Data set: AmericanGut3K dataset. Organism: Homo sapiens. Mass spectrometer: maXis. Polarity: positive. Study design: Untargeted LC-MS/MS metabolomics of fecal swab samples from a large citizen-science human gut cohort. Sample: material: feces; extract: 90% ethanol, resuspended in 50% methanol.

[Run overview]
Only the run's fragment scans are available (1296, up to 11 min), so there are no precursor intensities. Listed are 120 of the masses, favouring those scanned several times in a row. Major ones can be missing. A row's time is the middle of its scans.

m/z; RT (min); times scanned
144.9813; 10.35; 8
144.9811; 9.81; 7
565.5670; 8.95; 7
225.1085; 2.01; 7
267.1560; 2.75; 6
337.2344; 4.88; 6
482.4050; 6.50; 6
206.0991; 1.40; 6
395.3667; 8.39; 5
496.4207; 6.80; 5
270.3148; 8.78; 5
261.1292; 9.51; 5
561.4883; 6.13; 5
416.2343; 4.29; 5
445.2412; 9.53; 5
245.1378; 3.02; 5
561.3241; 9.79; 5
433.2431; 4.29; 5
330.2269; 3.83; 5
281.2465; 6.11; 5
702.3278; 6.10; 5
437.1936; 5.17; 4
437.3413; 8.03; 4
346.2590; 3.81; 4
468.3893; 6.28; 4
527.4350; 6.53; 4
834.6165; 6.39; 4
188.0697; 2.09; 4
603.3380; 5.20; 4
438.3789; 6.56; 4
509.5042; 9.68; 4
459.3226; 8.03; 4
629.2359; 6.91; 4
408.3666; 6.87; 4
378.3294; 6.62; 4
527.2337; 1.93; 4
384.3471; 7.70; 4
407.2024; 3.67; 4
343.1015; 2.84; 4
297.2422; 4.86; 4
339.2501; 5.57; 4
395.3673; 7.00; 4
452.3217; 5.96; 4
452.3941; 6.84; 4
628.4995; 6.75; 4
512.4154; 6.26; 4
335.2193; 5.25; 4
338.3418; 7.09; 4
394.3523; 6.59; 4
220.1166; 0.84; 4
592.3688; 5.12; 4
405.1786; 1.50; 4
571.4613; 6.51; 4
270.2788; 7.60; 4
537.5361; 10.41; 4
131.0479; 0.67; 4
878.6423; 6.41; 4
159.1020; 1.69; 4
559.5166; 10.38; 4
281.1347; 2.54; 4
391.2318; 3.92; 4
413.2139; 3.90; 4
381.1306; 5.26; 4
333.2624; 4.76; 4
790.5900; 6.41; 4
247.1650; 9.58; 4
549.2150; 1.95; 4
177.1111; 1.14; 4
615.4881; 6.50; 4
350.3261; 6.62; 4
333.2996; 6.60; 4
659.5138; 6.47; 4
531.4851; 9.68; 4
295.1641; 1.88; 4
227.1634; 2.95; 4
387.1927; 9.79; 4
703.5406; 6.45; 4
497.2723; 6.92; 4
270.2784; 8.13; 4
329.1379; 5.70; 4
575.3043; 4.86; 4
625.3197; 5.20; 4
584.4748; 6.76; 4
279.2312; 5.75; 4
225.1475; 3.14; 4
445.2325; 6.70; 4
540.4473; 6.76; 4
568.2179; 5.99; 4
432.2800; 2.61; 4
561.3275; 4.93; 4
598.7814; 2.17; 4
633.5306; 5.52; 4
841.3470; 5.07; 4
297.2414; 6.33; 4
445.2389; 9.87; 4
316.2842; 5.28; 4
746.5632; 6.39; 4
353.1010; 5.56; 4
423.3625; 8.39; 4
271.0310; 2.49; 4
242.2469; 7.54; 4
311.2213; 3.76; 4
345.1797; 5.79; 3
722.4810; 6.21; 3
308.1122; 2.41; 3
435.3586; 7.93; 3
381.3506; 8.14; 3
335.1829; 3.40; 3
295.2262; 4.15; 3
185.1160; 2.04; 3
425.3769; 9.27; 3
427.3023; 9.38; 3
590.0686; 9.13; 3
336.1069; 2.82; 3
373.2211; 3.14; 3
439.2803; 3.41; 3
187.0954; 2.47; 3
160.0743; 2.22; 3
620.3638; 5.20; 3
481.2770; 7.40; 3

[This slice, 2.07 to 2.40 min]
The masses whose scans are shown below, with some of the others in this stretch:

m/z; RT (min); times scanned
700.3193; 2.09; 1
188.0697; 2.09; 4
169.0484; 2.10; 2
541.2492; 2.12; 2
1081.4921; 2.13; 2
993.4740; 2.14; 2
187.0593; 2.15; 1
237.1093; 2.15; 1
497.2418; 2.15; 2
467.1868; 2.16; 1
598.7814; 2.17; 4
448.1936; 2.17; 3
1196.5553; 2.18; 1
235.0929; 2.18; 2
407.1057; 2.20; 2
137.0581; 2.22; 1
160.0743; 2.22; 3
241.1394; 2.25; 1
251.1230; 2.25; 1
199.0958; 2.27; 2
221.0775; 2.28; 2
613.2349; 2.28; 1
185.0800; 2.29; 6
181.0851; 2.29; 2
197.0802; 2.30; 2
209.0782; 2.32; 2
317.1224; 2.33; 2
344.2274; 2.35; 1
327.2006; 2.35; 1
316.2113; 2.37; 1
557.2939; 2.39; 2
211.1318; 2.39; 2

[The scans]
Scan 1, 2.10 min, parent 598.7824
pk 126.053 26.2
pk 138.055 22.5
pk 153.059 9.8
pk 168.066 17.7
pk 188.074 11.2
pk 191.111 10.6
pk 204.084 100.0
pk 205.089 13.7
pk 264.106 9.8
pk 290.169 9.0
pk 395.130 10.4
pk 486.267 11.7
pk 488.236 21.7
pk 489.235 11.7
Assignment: Low-mass fragments fit 138.055 C7H8NO2+. No confident formula. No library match.

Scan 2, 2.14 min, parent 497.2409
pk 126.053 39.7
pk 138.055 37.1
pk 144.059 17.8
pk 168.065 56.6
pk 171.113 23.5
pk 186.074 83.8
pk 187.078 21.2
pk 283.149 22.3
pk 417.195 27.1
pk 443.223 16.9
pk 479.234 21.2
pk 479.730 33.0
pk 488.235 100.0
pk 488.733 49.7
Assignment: Low-mass fragments fit 138.055 C7H8NO2+. No confident formula. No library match.

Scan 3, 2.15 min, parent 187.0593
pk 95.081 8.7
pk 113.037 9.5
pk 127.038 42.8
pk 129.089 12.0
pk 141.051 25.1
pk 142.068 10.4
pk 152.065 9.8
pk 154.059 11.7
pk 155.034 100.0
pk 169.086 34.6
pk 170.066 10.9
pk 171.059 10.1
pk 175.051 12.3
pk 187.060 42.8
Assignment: C8H11O5+; most likely C8H10O5 as [M+H]+. No structure assigned.
Fragment ions:
- 127.038 = C6H7O3+
- 155.034 = C7H7O4+
- 187.060 = precursor

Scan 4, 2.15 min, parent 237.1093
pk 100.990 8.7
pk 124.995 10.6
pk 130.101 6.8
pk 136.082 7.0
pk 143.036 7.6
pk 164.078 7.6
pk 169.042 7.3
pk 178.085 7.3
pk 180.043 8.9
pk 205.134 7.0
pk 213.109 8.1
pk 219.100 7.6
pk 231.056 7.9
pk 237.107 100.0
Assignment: Tentative composition C11H18NaO4+. This ion alone may not settle the call.

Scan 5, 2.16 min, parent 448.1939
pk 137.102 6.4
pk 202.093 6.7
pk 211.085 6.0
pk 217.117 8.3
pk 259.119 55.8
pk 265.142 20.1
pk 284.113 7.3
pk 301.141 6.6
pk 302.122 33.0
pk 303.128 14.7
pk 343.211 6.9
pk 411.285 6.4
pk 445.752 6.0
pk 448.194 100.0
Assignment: No confident formula. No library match.

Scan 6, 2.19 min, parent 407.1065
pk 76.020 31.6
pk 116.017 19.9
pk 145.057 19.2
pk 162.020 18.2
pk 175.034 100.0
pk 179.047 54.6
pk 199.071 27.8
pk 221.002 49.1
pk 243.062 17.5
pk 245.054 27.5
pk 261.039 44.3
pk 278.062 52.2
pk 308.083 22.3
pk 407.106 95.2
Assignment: Mass differences fit C5H7NO3 to 278.062, C6H10O5 to 245.054. No confident formula. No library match.

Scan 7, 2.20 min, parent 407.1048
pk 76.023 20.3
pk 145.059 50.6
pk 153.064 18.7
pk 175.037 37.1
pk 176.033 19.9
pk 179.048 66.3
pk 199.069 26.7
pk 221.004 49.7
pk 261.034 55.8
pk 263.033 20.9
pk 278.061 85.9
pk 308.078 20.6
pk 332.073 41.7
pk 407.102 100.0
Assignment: Mass differences fit C2H5NO2 to 332.073, C5H7NO3 to 278.061. No confident formula. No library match.

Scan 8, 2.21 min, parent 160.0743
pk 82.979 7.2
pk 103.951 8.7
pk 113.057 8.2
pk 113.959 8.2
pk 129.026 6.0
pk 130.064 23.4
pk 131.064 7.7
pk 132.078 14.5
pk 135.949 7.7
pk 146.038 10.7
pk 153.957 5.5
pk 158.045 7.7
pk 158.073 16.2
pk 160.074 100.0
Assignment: Mass differences fit CO to 132.078, CH2O to 130.064. Low-mass fragments fit 130.064 C9H8N+. Possible markers: 130.064 (indole methylene). No confident formula. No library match.

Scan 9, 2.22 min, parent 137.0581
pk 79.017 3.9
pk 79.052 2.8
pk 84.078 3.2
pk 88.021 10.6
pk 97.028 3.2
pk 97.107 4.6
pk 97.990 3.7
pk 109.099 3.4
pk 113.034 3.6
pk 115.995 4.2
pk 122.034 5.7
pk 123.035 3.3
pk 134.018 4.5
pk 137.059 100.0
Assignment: Low-mass fragments fit 122.034 C5H4N3O+. No confident formula. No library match.

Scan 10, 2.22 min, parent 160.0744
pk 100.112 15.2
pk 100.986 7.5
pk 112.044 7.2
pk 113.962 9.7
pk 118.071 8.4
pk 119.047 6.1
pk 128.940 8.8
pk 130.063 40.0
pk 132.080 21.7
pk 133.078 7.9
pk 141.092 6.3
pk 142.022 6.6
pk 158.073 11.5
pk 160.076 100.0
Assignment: Mass differences fit CO to 132.080, CH2O to 130.063. Low-mass fragments fit 132.080 C9H10N+. No confident formula. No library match.

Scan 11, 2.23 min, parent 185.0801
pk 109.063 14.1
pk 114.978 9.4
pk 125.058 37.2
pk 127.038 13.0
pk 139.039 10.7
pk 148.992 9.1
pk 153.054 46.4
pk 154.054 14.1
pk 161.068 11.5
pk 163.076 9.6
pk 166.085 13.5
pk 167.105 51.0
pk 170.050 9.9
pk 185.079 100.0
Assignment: Mass differences fit CH4O to 153.054, C2H4O2 to 125.058. Low-mass fragments fit 139.039 C7H7O3+. No confident formula. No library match.

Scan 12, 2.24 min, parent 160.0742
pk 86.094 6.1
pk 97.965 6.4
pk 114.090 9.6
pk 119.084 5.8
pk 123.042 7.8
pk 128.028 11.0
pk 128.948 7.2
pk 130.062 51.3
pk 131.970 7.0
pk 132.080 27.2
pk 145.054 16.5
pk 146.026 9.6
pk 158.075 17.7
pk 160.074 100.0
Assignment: Mass differences fit CO to 132.080, CH2O to 130.062. Low-mass fragments fit 132.080 C9H10N+. No confident formula. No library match.

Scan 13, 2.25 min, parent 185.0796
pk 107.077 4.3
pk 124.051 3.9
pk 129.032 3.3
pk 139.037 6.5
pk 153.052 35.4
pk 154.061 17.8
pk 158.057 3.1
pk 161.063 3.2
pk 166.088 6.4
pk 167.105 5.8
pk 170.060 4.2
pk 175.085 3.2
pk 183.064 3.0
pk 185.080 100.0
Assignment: Ion formula C9H13O4+; adduct and structure open. A better scan would help confirm this.

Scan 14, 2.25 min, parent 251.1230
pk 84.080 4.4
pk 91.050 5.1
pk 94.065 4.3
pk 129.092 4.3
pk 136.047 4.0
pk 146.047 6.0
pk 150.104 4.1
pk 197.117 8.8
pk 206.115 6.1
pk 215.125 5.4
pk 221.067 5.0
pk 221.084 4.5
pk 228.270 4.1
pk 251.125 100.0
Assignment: Low-mass fragments fit 84.080 C5H10N+. Possible markers: 84.080 (lysine or pipecolate immonium). No confident formula. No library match.

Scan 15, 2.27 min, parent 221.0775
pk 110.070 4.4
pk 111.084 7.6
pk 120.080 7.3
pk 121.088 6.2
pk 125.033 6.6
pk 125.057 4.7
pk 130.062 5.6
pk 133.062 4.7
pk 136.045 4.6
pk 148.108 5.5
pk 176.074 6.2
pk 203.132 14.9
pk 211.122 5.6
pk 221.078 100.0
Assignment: No confident formula. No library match.

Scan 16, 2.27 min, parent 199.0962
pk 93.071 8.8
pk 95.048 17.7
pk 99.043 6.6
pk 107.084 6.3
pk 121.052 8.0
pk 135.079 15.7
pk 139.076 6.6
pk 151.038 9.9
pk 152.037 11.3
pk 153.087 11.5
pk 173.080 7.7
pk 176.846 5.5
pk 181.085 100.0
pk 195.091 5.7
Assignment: C10H15O4+; most likely C10H14O4 as [M+H]+. No structure assigned.
Fragment ions:
- 99.043 = C5H7O2+
- 139.076 = C8H11O2+
- 151.038 = C8H7O3+
- 173.080 = C8H13O4+
- 181.085 = C10H13O3+

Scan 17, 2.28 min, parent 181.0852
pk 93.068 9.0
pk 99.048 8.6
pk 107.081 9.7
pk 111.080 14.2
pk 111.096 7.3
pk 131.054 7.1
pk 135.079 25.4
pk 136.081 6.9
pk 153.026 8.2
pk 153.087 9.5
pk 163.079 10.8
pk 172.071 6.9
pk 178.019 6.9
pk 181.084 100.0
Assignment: Mass differences fit CH2O2 to 135.079. Low-mass fragments fit 107.081 C3H11N2O2+. No confident formula. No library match.

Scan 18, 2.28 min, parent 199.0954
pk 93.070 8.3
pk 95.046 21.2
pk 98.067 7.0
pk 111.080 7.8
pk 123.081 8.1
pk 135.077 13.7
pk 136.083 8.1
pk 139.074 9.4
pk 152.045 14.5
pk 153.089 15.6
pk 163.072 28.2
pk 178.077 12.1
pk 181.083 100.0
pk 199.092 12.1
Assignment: Ion formula C10H15O4+; adduct and structure open. A better scan would help confirm this.

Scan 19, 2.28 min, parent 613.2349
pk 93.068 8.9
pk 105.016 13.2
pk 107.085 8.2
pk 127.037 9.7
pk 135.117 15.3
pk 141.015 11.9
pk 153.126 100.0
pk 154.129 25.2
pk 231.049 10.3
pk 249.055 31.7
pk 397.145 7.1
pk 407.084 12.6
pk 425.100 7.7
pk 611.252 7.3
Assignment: Low-mass fragments fit 135.117 C10H15+, 107.085 C8H11+. No confident formula. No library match.

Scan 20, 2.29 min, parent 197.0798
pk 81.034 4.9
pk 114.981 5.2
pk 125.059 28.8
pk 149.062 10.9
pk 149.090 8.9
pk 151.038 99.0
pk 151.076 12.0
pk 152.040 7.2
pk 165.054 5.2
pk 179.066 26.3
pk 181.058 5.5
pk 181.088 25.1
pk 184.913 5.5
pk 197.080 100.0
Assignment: C10H13O4+; most likely C10H12O4 as [M+H]+. No structure assigned. A better scan would help confirm this.
Fragment ions:
- 81.034 = C5H5O+
- 125.059 = C7H9O2+
- 151.038 = C8H7O3+
- 151.076 = C9H11O2+
- 165.054 = C9H9O3+
- 197.080 = precursor

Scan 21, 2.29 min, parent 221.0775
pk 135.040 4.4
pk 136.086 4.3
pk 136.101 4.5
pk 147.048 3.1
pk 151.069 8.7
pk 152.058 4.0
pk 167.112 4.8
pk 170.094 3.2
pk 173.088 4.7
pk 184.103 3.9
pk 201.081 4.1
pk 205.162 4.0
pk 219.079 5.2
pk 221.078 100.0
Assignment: Appears at about the same time as scan 16, and the two masses fit one molecule, C10H14O4, as [M+H]+ there and [M+Na]+ here. That would make the ion C10H14NaO4+.

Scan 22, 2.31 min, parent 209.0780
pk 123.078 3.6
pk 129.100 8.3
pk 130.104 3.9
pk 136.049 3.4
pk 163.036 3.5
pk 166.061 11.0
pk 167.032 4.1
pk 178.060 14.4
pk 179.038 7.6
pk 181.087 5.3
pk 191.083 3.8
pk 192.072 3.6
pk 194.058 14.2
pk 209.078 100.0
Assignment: Mass differences fit C2H6O to 163.036, C3H2O3 to 123.078. No confident formula. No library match.

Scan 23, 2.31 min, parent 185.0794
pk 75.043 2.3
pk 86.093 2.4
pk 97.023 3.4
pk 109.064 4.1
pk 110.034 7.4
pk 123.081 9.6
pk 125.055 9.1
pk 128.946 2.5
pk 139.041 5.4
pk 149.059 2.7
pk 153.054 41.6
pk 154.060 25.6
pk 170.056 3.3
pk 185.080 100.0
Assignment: [M+H]+ of C9H12O4; best candidate, uncertain: 3,4,5-Trimethoxyphenol, COc1cc(O)cc(OC)c1OC. A better scan would help confirm this.
Candidates for C9H12O4 [M+H]+, with the chance of each:
- 3,4,5-Trimethoxyphenol, COc1cc(O)cc(OC)c1OC, p=0.52
- 2,4,5-trimethoxyphenol, COc1cc(OC)c(OC)cc1O, p=0.05
- 2,3,5-trimethoxyphenol, COc1cc(O)c(OC)c(OC)c1, p=0.05
- not listed, p=0.38
Fragment ions:
- 75.043 = C3H7O2+
- 109.064 = C7H9O+
- 123.081 = C8H11O+
- 149.059 = C9H9O2+
- 153.054 = C8H9O3+
- 185.080 = precursor

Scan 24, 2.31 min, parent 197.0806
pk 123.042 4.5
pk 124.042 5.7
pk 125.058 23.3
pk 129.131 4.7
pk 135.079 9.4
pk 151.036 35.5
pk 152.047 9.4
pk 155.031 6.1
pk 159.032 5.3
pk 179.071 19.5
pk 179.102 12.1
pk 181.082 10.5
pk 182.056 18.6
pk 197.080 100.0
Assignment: Mass differences fit H2O to 179.071. No confident formula. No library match.

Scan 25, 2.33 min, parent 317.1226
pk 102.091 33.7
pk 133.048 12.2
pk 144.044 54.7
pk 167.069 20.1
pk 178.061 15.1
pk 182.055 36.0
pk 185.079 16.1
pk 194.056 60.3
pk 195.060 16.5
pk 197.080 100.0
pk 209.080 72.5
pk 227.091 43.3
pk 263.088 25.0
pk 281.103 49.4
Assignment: Mass differences fit C5H8O4 to 185.079. No confident formula. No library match.

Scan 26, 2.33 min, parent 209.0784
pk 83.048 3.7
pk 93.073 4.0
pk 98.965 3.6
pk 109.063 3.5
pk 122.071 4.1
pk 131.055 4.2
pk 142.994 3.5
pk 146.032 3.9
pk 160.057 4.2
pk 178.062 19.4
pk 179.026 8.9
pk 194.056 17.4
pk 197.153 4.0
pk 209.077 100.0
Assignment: No confident formula. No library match.

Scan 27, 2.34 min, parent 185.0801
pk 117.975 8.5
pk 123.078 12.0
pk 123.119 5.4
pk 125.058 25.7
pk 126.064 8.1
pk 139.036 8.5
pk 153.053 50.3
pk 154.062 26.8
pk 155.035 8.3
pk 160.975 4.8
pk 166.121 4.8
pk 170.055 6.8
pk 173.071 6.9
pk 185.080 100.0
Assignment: Ion formula C9H13O4+; adduct and structure open. A better scan would help confirm this.

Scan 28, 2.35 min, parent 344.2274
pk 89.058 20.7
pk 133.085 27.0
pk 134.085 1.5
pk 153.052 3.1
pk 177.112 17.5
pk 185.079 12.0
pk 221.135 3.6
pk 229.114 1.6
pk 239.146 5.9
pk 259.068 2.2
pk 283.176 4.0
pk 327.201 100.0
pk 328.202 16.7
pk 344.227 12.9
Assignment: [M+NH4]+ of C14H30O8, probably heptaethylene glycol, OCCOCCOCCOCCOCCOCCOCCO. Class: Organooxygen compounds. A better scan would help confirm this.
Candidates for C14H30O8 [M+NH4]+, with the chance of each:
- heptaethylene glycol, OCCOCCOCCOCCOCCOCCOCCO, p=0.89
- not listed, p=0.11
Fragment ions:
- 133.085 = C6H13O3+ (piece *CCOCCOCCO)
- 177.112 = C8H17O4+ (piece *CCOCCOCCOCCO)
- 327.201 = C14H31O8+
- 344.227 = precursor

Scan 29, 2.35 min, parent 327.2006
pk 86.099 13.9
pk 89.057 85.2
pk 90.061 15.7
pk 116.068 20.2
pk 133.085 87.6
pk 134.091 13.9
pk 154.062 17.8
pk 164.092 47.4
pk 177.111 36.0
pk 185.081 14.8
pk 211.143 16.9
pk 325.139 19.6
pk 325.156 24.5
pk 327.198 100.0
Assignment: Appears at about the same time as scan 28, and together they fit one molecule, C14H30O8, as [M+NH4]+ there and [M+H]+ here. [M+H]+ of C14H30O8; best candidate, uncertain: heptaethylene glycol, OCCOCCOCCOCCOCCOCCOCCO. Some main peaks are unassigned, so the spectrum may be mixed.

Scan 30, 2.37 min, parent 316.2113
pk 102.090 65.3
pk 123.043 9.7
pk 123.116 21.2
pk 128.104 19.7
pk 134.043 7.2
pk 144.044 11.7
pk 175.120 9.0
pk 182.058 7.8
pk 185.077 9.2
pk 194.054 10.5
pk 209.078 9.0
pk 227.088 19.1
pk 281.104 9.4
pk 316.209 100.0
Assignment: Ion formula C16H30NO5+; adduct and structure open. A better scan would help confirm this.

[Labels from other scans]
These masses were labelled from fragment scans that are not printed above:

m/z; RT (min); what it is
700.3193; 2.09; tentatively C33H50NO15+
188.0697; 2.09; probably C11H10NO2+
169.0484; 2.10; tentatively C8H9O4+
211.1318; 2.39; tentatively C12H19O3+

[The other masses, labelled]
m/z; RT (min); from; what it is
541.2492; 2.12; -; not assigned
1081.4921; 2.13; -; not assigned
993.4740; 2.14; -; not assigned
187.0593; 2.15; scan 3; probably C8H10O5 [M+H]+
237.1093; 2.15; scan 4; tentatively C11H18NaO4+
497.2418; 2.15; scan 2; not assigned
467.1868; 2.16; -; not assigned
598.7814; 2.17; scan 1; not assigned
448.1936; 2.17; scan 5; not assigned
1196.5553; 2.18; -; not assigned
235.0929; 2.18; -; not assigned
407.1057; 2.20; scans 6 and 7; not assigned
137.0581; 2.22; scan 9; not assigned
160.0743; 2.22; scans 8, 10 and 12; not assigned
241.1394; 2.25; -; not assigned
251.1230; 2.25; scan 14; not assigned
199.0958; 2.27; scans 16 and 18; probably C10H14O4 [M+H]+
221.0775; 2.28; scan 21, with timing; probably [M+Na]+ of the molecule that gives 199.0958 (C10H14O4)
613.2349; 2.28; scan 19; not assigned
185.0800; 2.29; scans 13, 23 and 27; tentatively 3,4,5-Trimethoxyphenol, C9H12O4 [M+H]+
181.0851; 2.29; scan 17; not assigned
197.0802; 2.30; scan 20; probably C10H12O4 [M+H]+
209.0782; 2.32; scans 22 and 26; not assigned
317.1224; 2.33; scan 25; not assigned
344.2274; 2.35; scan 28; likely heptaethylene glycol, C14H30O8 [M+NH4]+, usually a lab contaminant
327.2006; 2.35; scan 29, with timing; probably [M+H]+ of the molecule that gives 344.2274 (likely heptaethylene glycol), usually a lab contaminant
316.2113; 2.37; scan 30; probably C16H30NO5+
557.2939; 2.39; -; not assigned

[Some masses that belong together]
- At 2.27 min, 2 masses probably come from one molecule, C10H14O4: 199.0958 [M+H]+ and 221.0775 [M+Na]+.
- At 2.35 min, 2 masses probably come from one molecule, likely heptaethylene glycol (C14H30O8), usually a lab contaminant: 344.2274 [M+NH4]+ and 327.2006 [M+H]+.